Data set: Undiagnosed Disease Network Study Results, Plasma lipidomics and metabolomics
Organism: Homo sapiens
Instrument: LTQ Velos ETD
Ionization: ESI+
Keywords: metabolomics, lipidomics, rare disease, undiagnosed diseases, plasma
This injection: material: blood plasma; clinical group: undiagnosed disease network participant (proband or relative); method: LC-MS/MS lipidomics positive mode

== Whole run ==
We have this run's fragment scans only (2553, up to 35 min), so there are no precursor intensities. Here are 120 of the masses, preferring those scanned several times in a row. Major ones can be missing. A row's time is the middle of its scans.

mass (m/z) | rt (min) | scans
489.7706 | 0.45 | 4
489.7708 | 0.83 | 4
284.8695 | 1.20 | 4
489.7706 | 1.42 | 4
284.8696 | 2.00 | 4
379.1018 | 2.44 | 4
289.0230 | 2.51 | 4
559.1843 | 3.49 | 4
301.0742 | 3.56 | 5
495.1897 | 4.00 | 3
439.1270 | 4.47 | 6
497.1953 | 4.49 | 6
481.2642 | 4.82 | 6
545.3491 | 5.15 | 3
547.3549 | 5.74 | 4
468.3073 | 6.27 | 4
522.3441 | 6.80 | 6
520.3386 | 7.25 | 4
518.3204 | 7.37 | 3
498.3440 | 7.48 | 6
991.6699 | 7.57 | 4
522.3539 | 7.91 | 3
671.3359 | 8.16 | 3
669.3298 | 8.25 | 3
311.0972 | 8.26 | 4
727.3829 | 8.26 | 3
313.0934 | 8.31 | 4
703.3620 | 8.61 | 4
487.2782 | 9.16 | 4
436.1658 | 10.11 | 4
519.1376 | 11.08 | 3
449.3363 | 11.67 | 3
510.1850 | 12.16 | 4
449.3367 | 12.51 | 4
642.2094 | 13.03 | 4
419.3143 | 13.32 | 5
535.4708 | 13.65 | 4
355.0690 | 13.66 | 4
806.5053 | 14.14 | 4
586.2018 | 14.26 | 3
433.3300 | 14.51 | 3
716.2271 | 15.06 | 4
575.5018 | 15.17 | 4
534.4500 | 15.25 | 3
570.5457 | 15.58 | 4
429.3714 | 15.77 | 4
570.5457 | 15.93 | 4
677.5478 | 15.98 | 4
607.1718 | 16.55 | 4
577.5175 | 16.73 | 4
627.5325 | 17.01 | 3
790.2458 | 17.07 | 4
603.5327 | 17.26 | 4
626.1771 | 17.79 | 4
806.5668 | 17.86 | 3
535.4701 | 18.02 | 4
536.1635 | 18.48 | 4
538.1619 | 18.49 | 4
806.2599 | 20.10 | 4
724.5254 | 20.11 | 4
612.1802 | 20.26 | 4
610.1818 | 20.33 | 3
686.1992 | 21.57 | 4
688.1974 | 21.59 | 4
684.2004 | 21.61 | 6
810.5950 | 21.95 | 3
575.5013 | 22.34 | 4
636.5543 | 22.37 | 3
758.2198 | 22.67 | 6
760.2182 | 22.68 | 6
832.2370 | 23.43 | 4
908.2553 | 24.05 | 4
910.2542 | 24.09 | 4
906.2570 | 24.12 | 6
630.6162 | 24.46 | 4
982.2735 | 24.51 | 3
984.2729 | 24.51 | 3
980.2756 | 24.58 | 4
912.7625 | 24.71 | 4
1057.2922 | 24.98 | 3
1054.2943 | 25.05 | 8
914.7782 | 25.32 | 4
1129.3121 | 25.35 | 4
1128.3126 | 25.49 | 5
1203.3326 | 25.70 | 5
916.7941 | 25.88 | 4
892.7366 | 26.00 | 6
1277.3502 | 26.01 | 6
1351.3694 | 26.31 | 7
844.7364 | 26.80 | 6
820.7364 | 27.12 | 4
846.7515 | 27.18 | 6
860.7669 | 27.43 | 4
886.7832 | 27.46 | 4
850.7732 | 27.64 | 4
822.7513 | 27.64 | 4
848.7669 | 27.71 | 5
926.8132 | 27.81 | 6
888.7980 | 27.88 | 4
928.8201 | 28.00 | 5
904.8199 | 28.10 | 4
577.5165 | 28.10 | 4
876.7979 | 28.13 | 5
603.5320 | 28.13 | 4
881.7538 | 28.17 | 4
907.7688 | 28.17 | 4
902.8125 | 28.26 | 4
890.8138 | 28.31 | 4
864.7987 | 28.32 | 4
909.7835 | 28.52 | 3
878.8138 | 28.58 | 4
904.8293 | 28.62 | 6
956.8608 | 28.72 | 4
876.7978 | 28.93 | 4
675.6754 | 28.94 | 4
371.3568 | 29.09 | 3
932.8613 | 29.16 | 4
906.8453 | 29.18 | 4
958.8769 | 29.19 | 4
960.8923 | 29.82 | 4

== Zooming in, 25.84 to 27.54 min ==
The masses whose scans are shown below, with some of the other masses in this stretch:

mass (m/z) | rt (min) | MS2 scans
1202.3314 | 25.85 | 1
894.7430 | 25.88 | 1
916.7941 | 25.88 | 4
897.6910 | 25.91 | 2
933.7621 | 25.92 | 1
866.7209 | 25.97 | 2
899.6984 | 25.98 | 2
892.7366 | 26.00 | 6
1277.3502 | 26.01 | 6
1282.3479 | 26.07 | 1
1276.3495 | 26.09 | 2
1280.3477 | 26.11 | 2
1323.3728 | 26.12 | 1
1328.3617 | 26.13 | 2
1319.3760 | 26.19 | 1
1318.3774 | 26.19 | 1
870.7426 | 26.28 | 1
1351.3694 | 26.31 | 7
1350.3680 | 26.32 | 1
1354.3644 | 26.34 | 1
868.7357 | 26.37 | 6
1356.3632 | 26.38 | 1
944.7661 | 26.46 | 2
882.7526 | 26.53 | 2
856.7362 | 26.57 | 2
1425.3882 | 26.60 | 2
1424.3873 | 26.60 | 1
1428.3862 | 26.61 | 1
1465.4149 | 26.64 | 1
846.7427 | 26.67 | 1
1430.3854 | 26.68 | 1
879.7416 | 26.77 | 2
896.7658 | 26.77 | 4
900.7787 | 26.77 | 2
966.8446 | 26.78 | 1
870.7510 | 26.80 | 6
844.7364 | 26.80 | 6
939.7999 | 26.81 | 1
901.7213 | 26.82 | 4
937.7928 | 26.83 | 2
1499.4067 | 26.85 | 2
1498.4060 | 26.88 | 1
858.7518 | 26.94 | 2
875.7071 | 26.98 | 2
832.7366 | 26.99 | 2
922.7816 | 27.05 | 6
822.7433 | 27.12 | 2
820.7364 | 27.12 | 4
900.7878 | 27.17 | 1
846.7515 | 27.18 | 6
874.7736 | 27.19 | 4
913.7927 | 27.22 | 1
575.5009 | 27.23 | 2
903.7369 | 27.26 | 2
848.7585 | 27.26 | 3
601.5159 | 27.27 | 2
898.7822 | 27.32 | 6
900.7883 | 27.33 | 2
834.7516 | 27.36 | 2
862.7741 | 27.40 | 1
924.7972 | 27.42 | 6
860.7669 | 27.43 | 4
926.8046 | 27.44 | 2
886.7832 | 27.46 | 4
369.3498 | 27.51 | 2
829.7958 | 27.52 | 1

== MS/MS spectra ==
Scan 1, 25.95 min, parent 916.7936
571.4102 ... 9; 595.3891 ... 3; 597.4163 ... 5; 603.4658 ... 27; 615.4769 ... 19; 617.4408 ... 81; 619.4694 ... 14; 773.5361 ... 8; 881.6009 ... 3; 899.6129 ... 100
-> Composition C57H106NO7+; not identified further. A better scan would help confirm this. Much of the strong signal is not assigned to this ion.

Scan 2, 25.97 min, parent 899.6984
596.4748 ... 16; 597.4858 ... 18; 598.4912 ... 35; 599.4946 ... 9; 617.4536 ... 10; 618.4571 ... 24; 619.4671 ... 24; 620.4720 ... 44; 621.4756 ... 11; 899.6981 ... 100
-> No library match. Formula: undetermined.

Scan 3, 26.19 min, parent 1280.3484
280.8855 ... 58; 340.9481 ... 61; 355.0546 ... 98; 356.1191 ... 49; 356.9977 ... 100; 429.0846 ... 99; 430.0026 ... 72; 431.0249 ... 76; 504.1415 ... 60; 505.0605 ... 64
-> Reads as siloxane background ion. A better scan would help confirm this. (p = 0.93)

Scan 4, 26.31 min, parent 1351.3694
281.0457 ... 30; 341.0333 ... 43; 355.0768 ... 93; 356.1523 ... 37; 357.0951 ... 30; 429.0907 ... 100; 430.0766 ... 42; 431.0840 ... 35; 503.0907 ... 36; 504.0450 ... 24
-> Reads as siloxane background ion. A better scan would help confirm this. (p = 0.93)

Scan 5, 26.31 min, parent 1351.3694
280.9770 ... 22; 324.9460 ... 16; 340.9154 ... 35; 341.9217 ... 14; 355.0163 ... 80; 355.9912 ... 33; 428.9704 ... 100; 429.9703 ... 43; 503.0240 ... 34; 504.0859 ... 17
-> Reads as siloxane background ion. A better scan would help confirm this. (p = 0.93)

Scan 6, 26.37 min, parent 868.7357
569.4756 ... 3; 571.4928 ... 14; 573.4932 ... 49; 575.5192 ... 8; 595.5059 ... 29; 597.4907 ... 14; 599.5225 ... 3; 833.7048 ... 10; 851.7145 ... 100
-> Composition C55H98NO6+; not identified further. (p = 0.96). Class: Glycerolipids. A better scan would help confirm this.
Peak formulas, by exact mass:
m/z 571.4928 C34H67O6+
m/z 575.5192 C41H67O+
m/z 595.5059 C40H67O3+
m/z 851.7145 C55H95O6+

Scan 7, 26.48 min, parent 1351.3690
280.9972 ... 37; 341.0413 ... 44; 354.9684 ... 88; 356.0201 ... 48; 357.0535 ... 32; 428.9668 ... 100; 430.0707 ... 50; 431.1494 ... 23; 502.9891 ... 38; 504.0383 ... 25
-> Reads as siloxane background ion. A better scan would help confirm this. (p = 0.93)

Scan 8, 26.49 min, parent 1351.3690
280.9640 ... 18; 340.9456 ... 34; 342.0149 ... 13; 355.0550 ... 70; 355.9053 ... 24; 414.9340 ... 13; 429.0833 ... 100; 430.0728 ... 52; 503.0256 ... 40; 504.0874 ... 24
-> Reads as siloxane background ion. A better scan would help confirm this. (p = 0.93)

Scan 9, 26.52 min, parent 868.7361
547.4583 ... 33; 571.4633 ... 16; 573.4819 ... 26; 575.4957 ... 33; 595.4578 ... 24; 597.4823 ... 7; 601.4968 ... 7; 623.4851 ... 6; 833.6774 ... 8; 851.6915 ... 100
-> Composition C55H98NO6+; not identified further.

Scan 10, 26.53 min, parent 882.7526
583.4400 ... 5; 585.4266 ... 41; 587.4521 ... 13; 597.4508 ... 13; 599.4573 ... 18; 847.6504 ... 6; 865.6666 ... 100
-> Tentative composition C56H100NO6+. Much of the strong signal is not assigned to this ion.

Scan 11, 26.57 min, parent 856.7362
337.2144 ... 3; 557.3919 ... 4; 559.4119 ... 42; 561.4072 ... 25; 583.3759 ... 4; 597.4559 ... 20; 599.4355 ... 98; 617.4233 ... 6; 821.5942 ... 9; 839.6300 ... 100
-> Tentative composition C54H98NO6+. Much of the strong signal is not assigned to this ion.

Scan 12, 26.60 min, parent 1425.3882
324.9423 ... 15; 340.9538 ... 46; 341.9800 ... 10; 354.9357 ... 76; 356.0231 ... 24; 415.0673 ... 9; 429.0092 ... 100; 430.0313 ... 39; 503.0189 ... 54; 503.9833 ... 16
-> Reads as siloxane background ion. A better scan would help confirm this. (p = 0.93)

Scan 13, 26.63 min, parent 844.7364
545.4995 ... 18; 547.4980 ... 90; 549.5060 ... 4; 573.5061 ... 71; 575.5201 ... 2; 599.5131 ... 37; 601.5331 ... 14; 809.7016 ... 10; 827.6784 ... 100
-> Tentative composition C53H98NO6+.

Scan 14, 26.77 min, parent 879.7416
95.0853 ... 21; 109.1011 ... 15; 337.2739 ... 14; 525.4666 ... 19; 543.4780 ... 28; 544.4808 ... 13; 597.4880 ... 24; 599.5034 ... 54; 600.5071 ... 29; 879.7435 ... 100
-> Tentative composition C57H99O6+.
Peak formulas, by exact mass:
m/z 95.0853 C7H11+
m/z 109.1011 C8H13+
m/z 337.2739 C21H37O3+
m/z 525.4666 C36H61O2+
m/z 543.4780 C36H63O3+
m/z 597.4880 C39H65O4+
m/z 599.5034 C39H67O4+
m/z 879.7435 C57H99O6+ precursor

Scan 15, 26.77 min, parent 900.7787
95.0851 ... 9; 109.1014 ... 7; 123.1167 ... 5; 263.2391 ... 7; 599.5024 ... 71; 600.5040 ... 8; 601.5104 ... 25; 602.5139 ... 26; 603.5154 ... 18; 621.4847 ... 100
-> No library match. Formula: undetermined. Small ions: 123.1167 C9H15+, 109.1014 C8H13+, 95.0851 C7H11+.

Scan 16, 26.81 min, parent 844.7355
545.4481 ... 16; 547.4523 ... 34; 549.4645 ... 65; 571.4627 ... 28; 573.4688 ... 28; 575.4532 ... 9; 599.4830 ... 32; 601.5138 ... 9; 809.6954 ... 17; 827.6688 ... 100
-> Composition C53H98NO6+; not identified further. A better scan would help confirm this. Much of the strong signal is not assigned to this ion.

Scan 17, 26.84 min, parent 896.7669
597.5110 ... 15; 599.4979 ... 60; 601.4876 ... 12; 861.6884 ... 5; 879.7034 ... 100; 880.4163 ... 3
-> Composition C57H102NO6+; not identified further. Much of the strong signal is not assigned to this ion.

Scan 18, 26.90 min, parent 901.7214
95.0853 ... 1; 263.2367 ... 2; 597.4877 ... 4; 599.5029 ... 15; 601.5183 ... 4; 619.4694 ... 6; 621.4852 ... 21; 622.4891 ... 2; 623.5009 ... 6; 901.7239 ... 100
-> Tentative composition C57H98NaO6+.
Peak formulas, by exact mass:
m/z 95.0853 C7H11+
m/z 263.2367 C18H31O+
m/z 597.4877 C39H65O4+
m/z 599.5029 C39H67O4+
m/z 601.5183 C39H69O4+
m/z 901.7239 C57H98NaO6+ precursor

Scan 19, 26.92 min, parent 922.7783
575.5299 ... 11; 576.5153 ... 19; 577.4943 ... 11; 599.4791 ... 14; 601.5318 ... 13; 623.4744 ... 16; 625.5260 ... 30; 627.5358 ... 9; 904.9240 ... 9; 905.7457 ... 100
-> Tentative composition C59H104NO6+. A better scan would help confirm this.

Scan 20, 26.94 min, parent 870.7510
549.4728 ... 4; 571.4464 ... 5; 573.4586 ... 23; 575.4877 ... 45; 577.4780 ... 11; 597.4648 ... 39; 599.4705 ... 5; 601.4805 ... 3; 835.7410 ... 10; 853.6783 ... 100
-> Tentative composition C55H100NO6+. Much of the strong signal is not assigned to this ion.

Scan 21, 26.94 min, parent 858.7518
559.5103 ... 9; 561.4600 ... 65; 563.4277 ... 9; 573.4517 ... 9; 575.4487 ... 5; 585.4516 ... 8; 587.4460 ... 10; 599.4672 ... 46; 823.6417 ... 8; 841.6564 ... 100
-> Tentative composition C54H100NO6+. A better scan would help confirm this. Much of the strong signal is not assigned to this ion.

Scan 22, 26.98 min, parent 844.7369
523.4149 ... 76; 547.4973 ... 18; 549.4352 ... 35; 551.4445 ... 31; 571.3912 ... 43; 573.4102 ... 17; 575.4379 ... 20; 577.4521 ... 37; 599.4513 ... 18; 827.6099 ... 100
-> Tentative composition C53H98NO6+. Much of the strong signal is not assigned to this ion.

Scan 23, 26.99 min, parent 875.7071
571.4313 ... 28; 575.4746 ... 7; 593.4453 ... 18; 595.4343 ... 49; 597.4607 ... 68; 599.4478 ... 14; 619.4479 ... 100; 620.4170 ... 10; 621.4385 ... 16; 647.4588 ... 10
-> Composition C55H96NaO6+; not identified further. A better scan would help confirm this.

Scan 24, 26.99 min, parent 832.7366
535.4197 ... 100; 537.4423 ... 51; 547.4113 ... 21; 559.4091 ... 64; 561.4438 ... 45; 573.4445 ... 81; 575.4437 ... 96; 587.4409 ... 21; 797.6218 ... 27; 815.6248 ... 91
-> Tentative composition C52H98NO6+. Much of the strong signal is not assigned to this ion.

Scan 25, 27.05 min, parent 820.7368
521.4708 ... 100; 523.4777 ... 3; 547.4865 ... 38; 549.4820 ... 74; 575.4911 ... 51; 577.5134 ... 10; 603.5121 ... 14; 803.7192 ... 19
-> Composition C51H98NO6+; not identified further. A better scan would help confirm this. Much of the strong signal is not assigned to this ion.

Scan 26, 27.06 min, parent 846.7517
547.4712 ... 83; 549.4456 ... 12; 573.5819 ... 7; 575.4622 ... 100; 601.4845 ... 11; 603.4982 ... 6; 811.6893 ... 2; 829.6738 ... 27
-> Tentative composition C53H100NO6+.

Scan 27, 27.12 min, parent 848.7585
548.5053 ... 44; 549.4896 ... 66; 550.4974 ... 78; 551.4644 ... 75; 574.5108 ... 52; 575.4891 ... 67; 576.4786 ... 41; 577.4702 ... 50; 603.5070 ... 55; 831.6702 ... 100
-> Tentative composition C53H100NO6+. The selected precursor is its M+2 isotope peak.

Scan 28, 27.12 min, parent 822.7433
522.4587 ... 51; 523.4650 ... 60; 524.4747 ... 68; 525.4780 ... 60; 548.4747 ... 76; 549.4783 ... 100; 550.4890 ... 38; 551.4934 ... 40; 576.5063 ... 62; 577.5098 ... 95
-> Tentative composition C51H98NO6+. The selected precursor is its M+2 isotope peak.

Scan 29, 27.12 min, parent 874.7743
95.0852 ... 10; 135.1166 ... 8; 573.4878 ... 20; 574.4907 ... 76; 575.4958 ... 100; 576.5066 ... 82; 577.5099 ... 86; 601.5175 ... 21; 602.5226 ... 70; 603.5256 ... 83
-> Tentative composition C55H102NO6+. The selected precursor is its M+2 isotope peak.

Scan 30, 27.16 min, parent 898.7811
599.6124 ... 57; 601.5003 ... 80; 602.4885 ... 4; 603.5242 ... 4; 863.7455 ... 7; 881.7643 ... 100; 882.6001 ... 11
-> Tentative composition C57H104NO6+.

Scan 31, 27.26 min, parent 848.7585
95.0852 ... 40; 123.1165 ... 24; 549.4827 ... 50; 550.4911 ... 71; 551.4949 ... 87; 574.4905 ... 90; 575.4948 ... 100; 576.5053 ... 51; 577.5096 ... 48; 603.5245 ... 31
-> Composition C53H100NO6+; not identified further. The selected precursor is its M+2 isotope peak.

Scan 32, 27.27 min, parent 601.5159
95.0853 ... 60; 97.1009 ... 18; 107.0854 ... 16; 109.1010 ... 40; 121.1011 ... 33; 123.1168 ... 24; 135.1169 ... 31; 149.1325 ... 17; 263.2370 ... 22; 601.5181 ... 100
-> Likely formula C39H70O5 ([M+H-H2O]+, ion C39H69O4+). (p = 0.85).
Peak formulas, by exact mass:
m/z 95.0853 C7H11+
m/z 97.1009 C7H13+
m/z 107.0854 C8H11+
m/z 109.1010 C8H13+
m/z 121.1011 C9H13+
m/z 123.1168 C9H15+
m/z 135.1169 C10H15+
m/z 149.1325 C11H17+
m/z 263.2370 C18H31O+
m/z 601.5181 C39H69O4+ precursor

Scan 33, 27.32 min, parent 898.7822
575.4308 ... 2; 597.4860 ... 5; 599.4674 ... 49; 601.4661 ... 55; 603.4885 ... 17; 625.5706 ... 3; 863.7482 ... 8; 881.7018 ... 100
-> Tentative composition C57H104NO6+. A better scan would help confirm this.

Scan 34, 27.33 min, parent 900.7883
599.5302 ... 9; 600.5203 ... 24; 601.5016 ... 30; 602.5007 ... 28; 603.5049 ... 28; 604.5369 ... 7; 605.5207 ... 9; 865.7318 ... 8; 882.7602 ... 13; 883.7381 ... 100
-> Composition C57H104NO6+; not identified further. The selected precursor is its M+2 isotope peak.

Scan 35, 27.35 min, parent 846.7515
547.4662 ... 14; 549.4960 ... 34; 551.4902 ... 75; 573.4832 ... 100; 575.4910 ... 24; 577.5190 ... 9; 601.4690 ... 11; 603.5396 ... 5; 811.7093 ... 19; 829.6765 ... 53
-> Composition C53H100NO6+; not identified further.

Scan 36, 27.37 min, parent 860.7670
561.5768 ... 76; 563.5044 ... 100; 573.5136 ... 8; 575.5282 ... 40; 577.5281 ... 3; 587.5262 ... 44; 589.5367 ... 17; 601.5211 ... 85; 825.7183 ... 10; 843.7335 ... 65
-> Composition C54H102NO6+; not identified further.

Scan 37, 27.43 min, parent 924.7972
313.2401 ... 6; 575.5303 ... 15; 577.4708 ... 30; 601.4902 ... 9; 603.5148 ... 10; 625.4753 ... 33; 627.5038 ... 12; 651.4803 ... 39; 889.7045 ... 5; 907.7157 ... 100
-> Tentative composition C59H106NO6+. A better scan would help confirm this. Much of the strong signal is not assigned to this ion.

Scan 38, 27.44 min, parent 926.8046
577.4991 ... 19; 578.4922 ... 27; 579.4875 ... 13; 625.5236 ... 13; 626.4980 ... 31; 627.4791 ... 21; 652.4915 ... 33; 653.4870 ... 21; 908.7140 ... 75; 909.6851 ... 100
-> Tentative composition C59H106NO6+. The selected precursor is its M+2 isotope peak.

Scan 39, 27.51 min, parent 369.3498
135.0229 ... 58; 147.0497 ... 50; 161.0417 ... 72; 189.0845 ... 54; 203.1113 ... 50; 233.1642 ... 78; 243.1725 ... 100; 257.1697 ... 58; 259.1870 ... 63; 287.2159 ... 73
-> Composition C27H45+; not identified further. A better scan would help confirm this. Much of the strong signal is not assigned to this ion.

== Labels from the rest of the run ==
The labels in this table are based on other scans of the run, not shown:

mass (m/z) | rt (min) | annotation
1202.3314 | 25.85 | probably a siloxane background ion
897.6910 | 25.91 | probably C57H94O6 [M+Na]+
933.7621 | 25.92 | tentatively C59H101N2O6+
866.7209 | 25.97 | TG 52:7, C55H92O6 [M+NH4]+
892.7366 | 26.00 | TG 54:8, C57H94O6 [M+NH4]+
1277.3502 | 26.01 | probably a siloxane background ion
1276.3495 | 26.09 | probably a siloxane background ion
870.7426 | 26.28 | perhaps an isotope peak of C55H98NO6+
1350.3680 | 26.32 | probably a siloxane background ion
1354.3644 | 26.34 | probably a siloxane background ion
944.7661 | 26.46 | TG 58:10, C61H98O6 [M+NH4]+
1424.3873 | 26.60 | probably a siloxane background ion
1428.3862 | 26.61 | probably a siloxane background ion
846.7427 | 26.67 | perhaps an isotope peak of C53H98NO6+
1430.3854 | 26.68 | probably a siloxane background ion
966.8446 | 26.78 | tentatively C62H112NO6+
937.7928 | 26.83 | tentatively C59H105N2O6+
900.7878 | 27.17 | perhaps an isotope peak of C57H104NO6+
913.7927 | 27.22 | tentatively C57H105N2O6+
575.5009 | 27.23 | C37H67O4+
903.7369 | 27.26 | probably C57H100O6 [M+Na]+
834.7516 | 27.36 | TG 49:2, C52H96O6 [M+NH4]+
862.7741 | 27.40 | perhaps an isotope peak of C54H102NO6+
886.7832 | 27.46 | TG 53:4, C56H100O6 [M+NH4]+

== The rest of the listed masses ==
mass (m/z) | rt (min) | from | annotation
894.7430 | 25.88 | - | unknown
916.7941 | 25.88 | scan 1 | probably C57H106NO7+ (the spectrum may be mixed)
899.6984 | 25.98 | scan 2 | unknown
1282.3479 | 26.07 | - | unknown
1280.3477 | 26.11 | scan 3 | probably a siloxane background ion
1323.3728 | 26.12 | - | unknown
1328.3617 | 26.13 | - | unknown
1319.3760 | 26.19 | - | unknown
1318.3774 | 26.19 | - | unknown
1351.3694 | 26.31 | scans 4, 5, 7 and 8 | probably a siloxane background ion
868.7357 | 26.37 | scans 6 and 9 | probably C55H98NO6+
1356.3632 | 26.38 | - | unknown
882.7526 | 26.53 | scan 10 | tentatively C56H100NO6+ (the spectrum may be mixed)
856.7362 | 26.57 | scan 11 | tentatively C54H98NO6+ (the spectrum may be mixed)
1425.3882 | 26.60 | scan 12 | probably a siloxane background ion
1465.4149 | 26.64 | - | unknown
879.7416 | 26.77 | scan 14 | tentatively C57H99O6+
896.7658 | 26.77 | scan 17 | probably C57H102NO6+ (the spectrum may be mixed)
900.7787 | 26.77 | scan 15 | unknown
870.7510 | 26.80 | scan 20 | tentatively C55H100NO6+ (the spectrum may be mixed)
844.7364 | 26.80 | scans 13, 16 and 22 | tentatively C53H98NO6+
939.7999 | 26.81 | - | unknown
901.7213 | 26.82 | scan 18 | tentatively C57H98NaO6+
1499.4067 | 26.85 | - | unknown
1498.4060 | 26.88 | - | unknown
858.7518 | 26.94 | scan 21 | tentatively C54H100NO6+ (the spectrum may be mixed)
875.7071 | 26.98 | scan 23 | probably C55H96NaO6+
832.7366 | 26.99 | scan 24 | tentatively C52H98NO6+ (the spectrum may be mixed)
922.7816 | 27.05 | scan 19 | tentatively C59H104NO6+
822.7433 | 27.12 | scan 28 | perhaps an isotope peak of C51H98NO6+
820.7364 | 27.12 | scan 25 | probably C51H98NO6+ (the spectrum may be mixed)
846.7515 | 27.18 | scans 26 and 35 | tentatively C53H100NO6+
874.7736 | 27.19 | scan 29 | perhaps an isotope peak of C55H102NO6+
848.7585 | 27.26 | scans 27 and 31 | perhaps an isotope peak of C53H100NO6+
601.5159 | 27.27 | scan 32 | probably C39H70O5 [M+H-H2O]+
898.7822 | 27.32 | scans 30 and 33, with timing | probably [M+NH4]+ of the molecule that gives 903.7369 (C57H100O6)
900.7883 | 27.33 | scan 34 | perhaps an isotope peak of C57H104NO6+
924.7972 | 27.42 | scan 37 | tentatively C59H106NO6+ (the spectrum may be mixed)
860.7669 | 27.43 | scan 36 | probably C54H102NO6+
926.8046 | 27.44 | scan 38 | perhaps an isotope peak of C59H106NO6+
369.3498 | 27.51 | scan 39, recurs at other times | probably C27H45+ (the spectrum may be mixed) (perhaps background, or a peak's tail)
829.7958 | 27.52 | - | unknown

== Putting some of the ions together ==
- At 27.26 min, 2 masses probably come from one molecule, C57H100O6: 903.7369 [M+Na]+ and 898.7822 [M+NH4]+.